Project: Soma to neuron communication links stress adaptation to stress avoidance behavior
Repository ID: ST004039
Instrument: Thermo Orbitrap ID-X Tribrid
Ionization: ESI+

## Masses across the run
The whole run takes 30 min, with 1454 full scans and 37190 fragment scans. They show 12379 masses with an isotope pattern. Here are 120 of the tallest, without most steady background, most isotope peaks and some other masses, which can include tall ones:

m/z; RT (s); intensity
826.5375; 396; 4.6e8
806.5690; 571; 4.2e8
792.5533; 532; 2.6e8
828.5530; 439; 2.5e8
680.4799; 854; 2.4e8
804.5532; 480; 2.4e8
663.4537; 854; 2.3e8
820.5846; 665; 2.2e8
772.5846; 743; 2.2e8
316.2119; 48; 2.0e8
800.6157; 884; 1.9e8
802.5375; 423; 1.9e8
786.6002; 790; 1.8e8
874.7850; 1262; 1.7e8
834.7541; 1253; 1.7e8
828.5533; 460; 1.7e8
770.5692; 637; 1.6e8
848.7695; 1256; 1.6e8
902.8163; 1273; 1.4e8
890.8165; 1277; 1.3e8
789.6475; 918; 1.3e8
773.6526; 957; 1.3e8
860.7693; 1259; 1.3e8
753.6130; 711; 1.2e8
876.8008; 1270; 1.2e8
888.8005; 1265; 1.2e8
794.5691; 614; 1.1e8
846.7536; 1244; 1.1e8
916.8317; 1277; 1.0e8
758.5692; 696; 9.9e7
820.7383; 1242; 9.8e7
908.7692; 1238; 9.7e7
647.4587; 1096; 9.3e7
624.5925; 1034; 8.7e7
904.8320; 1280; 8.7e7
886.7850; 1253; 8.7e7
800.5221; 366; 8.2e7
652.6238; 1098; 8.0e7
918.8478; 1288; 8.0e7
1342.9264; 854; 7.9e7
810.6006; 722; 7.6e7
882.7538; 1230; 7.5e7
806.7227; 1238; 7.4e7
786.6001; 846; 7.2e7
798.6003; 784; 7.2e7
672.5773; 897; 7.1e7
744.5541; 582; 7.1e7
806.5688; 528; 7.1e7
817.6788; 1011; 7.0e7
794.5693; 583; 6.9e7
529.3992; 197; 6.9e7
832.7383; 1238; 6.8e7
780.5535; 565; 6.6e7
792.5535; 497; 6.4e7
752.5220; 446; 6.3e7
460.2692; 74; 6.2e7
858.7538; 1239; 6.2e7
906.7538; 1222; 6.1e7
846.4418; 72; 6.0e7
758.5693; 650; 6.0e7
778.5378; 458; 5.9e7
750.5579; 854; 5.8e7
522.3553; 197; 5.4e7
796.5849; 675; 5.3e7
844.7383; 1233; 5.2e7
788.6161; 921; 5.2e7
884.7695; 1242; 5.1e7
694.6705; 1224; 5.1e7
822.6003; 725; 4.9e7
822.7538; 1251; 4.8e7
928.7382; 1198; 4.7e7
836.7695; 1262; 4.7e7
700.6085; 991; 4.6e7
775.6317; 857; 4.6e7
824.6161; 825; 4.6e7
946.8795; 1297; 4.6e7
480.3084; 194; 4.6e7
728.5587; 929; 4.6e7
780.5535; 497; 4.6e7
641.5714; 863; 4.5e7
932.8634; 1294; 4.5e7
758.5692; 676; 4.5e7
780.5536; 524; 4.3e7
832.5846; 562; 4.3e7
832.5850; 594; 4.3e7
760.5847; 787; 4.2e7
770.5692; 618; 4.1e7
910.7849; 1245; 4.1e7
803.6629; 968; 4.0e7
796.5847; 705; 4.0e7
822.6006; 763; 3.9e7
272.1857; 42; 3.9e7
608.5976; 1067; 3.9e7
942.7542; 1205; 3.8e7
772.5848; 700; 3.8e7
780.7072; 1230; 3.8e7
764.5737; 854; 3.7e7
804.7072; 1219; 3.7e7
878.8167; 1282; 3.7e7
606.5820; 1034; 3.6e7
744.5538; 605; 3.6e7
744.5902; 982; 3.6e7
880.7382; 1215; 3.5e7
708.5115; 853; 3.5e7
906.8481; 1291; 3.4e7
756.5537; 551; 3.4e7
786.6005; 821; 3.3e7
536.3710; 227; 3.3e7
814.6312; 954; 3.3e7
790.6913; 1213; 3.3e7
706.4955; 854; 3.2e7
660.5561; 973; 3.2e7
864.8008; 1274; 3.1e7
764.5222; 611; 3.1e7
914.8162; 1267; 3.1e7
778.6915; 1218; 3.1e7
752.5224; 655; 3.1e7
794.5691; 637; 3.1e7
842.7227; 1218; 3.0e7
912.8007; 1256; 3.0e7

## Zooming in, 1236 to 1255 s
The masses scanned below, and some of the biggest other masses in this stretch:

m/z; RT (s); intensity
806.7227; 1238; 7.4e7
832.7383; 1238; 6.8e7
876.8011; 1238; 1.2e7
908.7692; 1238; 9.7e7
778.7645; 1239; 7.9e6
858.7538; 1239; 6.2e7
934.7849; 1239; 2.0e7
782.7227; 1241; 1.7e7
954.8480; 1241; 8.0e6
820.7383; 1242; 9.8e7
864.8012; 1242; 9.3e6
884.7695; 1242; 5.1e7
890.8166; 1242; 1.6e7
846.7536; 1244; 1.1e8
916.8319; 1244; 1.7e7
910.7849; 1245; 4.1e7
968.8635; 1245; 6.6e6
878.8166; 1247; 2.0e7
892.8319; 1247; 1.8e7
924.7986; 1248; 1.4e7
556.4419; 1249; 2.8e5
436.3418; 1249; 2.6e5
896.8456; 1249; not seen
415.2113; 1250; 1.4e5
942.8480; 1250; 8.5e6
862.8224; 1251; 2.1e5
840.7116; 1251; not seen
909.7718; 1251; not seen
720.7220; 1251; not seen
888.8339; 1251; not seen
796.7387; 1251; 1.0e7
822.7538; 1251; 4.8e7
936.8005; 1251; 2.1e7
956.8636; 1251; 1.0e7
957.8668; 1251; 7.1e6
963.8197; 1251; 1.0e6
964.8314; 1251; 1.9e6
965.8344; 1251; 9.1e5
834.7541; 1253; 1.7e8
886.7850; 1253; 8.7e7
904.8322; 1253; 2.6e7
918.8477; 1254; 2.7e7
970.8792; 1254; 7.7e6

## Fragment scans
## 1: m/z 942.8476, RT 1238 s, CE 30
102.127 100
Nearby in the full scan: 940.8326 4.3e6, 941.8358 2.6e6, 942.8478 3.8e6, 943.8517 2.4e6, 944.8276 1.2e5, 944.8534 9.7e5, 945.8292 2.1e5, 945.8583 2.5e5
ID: Tentative composition C60H112NO6+. This scan alone may not settle the call.

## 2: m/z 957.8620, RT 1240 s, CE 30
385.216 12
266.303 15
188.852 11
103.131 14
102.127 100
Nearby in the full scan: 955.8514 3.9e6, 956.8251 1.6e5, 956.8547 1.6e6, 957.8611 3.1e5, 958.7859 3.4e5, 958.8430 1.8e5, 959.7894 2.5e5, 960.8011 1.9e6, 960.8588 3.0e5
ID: Tentative composition C60H113N2O6+. This ion alone may not settle the call.
Annotated peaks:
- 102.127 = C6H16N+

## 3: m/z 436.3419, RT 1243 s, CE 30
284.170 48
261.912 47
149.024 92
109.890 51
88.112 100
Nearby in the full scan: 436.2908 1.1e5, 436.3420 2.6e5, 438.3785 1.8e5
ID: Tentative composition C26H46NO4+. Likely class: Benzene and substituted derivatives.
Annotated peaks:
- 149.024 = C8H5O3+

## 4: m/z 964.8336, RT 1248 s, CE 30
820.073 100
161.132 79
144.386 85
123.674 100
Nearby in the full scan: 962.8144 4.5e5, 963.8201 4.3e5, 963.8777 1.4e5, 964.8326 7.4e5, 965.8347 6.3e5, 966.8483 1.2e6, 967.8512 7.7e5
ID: Tentative composition C62H110NO6+. This scan alone may not settle the call. Some main peaks are unassigned, so the spectrum may be mixed.

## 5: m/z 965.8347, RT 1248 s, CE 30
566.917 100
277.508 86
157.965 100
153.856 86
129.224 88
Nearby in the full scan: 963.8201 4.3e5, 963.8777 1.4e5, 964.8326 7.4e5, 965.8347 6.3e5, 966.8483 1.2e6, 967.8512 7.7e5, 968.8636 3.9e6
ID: Tentative composition C62H110NO6+. The selected precursor is its M+1 isotope peak.

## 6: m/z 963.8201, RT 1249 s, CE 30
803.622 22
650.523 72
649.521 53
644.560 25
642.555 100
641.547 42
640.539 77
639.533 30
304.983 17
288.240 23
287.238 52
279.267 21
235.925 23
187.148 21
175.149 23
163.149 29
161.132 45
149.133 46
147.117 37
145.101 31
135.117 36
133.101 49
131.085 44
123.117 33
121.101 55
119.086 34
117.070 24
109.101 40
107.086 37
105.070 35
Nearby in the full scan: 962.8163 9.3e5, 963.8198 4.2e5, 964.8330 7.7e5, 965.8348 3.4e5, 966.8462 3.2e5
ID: Composition C62H108NO6+; not identified further. Likely class: Glycerolipids. The selected precursor is its M+1 isotope peak.

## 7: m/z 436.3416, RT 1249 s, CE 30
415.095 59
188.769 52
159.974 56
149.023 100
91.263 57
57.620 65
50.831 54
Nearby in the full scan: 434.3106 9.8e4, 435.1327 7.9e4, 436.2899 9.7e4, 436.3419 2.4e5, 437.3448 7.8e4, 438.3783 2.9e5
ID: Composition C26H46NO4+; not identified further. This scan alone may not settle the call. Some main peaks are unassigned, so the spectrum may be mixed.

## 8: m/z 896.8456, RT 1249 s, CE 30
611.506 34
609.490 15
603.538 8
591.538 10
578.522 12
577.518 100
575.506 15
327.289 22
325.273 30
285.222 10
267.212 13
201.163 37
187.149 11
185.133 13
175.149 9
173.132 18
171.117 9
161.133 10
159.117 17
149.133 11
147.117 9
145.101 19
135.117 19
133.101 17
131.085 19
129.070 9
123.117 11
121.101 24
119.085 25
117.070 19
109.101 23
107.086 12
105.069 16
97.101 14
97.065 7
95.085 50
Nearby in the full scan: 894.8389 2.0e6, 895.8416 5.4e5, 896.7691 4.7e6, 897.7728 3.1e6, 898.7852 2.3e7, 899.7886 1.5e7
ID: Low-mass fragments fit 173.132 C13H17+, 159.117 C12H15+, 147.117 C11H15+, 145.101 C11H13+, 135.117 C10H15+, 133.101 C10H13+, 131.085 C10H11+, 129.070 C10H9+, 121.101 C9H13+, 119.085 C9H11+, 117.070 C9H9+, 109.101 C8H13+, 107.086 C8H11+, 105.069 C8H9+, 97.101 C7H13+, 97.065 C6H9O+, 95.085 C7H11+.

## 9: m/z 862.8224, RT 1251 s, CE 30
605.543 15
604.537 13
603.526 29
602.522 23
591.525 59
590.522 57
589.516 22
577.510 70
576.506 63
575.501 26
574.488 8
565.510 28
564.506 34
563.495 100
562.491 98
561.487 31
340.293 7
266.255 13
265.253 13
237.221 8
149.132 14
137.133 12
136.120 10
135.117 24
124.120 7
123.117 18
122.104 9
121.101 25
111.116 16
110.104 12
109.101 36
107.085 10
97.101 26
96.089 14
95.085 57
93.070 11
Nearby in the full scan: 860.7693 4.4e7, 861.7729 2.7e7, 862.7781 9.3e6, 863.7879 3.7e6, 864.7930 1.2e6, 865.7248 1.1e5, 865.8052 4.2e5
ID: Tentative composition C55H108NO5+. This spectrum alone may not be enough to confirm it. The spectrum may be mixed.

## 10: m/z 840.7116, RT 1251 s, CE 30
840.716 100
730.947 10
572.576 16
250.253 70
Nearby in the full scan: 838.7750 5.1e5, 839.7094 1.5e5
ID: Tentative composition C52H96NaO6+. The selected precursor is its M+1 isotope peak.

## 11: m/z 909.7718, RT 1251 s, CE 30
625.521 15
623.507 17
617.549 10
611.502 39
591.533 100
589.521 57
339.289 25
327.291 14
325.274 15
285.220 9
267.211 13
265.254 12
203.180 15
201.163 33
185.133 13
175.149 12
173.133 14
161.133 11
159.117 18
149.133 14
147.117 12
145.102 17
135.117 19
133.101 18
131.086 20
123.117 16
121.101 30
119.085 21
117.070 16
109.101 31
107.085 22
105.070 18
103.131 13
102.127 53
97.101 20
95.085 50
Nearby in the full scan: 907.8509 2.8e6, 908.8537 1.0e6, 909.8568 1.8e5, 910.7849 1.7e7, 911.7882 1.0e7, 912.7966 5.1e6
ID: Tentative composition C58H102NO6+. The selected precursor is its M+1 isotope peak.

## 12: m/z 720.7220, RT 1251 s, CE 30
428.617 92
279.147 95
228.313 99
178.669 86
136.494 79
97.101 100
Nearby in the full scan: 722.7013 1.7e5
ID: Tentative composition C47H94NO3+. This scan alone may not settle the call. Some main peaks are unassigned, so the spectrum may be mixed.

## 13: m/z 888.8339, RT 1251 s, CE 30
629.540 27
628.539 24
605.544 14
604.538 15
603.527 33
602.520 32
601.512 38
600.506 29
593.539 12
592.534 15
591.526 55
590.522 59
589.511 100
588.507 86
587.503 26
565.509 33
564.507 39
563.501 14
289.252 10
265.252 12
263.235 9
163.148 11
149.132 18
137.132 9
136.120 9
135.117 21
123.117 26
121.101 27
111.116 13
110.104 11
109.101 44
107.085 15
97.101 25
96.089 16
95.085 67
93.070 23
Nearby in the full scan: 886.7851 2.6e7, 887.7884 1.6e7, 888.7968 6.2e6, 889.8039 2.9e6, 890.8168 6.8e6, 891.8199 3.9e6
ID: Low-mass fragments fit 149.132 C11H17+, 137.132 C10H17+, 135.117 C10H15+, 123.117 C9H15+, 121.101 C9H13+, 109.101 C8H13+, 107.085 C8H11+, 97.101 C7H13+, 95.085 C7H11+, 93.070 C7H9+.

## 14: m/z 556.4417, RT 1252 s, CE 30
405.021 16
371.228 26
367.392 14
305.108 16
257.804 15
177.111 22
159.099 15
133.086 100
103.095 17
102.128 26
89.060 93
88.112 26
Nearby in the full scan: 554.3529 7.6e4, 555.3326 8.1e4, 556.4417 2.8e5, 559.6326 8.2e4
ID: Composition C28H62NO9+; not identified further. Likely class: Organooxygen compounds.
Annotated peaks:
- 89.060 = C4H9O2+
- 133.086 = C6H13O3+
- 177.111 = C8H17O4+
- 367.392 = C25H51O+

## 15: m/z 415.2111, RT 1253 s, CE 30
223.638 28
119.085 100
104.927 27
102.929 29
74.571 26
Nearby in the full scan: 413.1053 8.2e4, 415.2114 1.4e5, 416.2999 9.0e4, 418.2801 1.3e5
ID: Tentative composition C24H31O6+. This scan alone may not settle the call. Some main peaks are unassigned, so the spectrum may be mixed.

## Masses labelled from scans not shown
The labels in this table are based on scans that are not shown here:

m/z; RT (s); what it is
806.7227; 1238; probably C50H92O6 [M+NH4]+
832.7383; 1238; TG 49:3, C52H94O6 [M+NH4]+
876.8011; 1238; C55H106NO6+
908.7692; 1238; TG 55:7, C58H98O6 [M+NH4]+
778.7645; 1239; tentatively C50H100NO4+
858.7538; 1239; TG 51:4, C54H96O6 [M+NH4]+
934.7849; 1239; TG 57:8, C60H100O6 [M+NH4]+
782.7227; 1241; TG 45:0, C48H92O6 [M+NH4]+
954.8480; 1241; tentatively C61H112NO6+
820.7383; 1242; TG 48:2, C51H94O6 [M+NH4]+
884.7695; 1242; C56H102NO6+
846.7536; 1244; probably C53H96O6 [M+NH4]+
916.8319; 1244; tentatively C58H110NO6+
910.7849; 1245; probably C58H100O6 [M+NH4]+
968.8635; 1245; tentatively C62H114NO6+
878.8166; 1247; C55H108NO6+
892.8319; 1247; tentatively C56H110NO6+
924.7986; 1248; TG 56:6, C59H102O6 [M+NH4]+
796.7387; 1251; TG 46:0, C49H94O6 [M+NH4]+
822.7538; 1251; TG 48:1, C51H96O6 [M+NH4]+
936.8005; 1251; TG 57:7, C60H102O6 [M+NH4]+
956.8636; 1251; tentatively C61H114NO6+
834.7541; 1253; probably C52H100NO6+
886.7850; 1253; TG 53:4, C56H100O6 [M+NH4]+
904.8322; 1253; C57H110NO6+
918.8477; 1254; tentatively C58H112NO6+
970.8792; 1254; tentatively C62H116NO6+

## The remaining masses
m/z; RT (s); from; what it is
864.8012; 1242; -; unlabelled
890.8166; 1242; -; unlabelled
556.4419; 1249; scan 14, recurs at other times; C28H62NO9+ (perhaps background, or a peak's tail)
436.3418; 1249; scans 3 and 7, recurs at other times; tentatively C26H46NO4+ (perhaps background, or a peak's tail)
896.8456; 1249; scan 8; unlabelled
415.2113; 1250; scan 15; tentatively C24H31O6+ (the spectrum may be mixed)
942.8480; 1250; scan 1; tentatively C60H112NO6+
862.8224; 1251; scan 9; tentatively C55H108NO5+ (the spectrum may be mixed)
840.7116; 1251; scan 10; perhaps an isotope peak of C52H96NaO6+ (not in the survey scan, so doubtful)
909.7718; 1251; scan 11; perhaps an isotope peak of C58H102NO6+ (not in the survey scan, so doubtful)
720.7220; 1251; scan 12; tentatively C47H94NO3+ (the spectrum may be mixed) (not in the survey scan, so doubtful)
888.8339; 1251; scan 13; unlabelled
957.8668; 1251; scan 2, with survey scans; probably an isotope peak of 956.8636, and not the ion that its scan alone suggests
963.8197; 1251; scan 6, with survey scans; probably an isotope peak of 962.8164
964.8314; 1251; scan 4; tentatively C62H110NO6+ (the spectrum may be mixed)
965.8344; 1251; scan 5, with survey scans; probably an isotope peak of 964.8314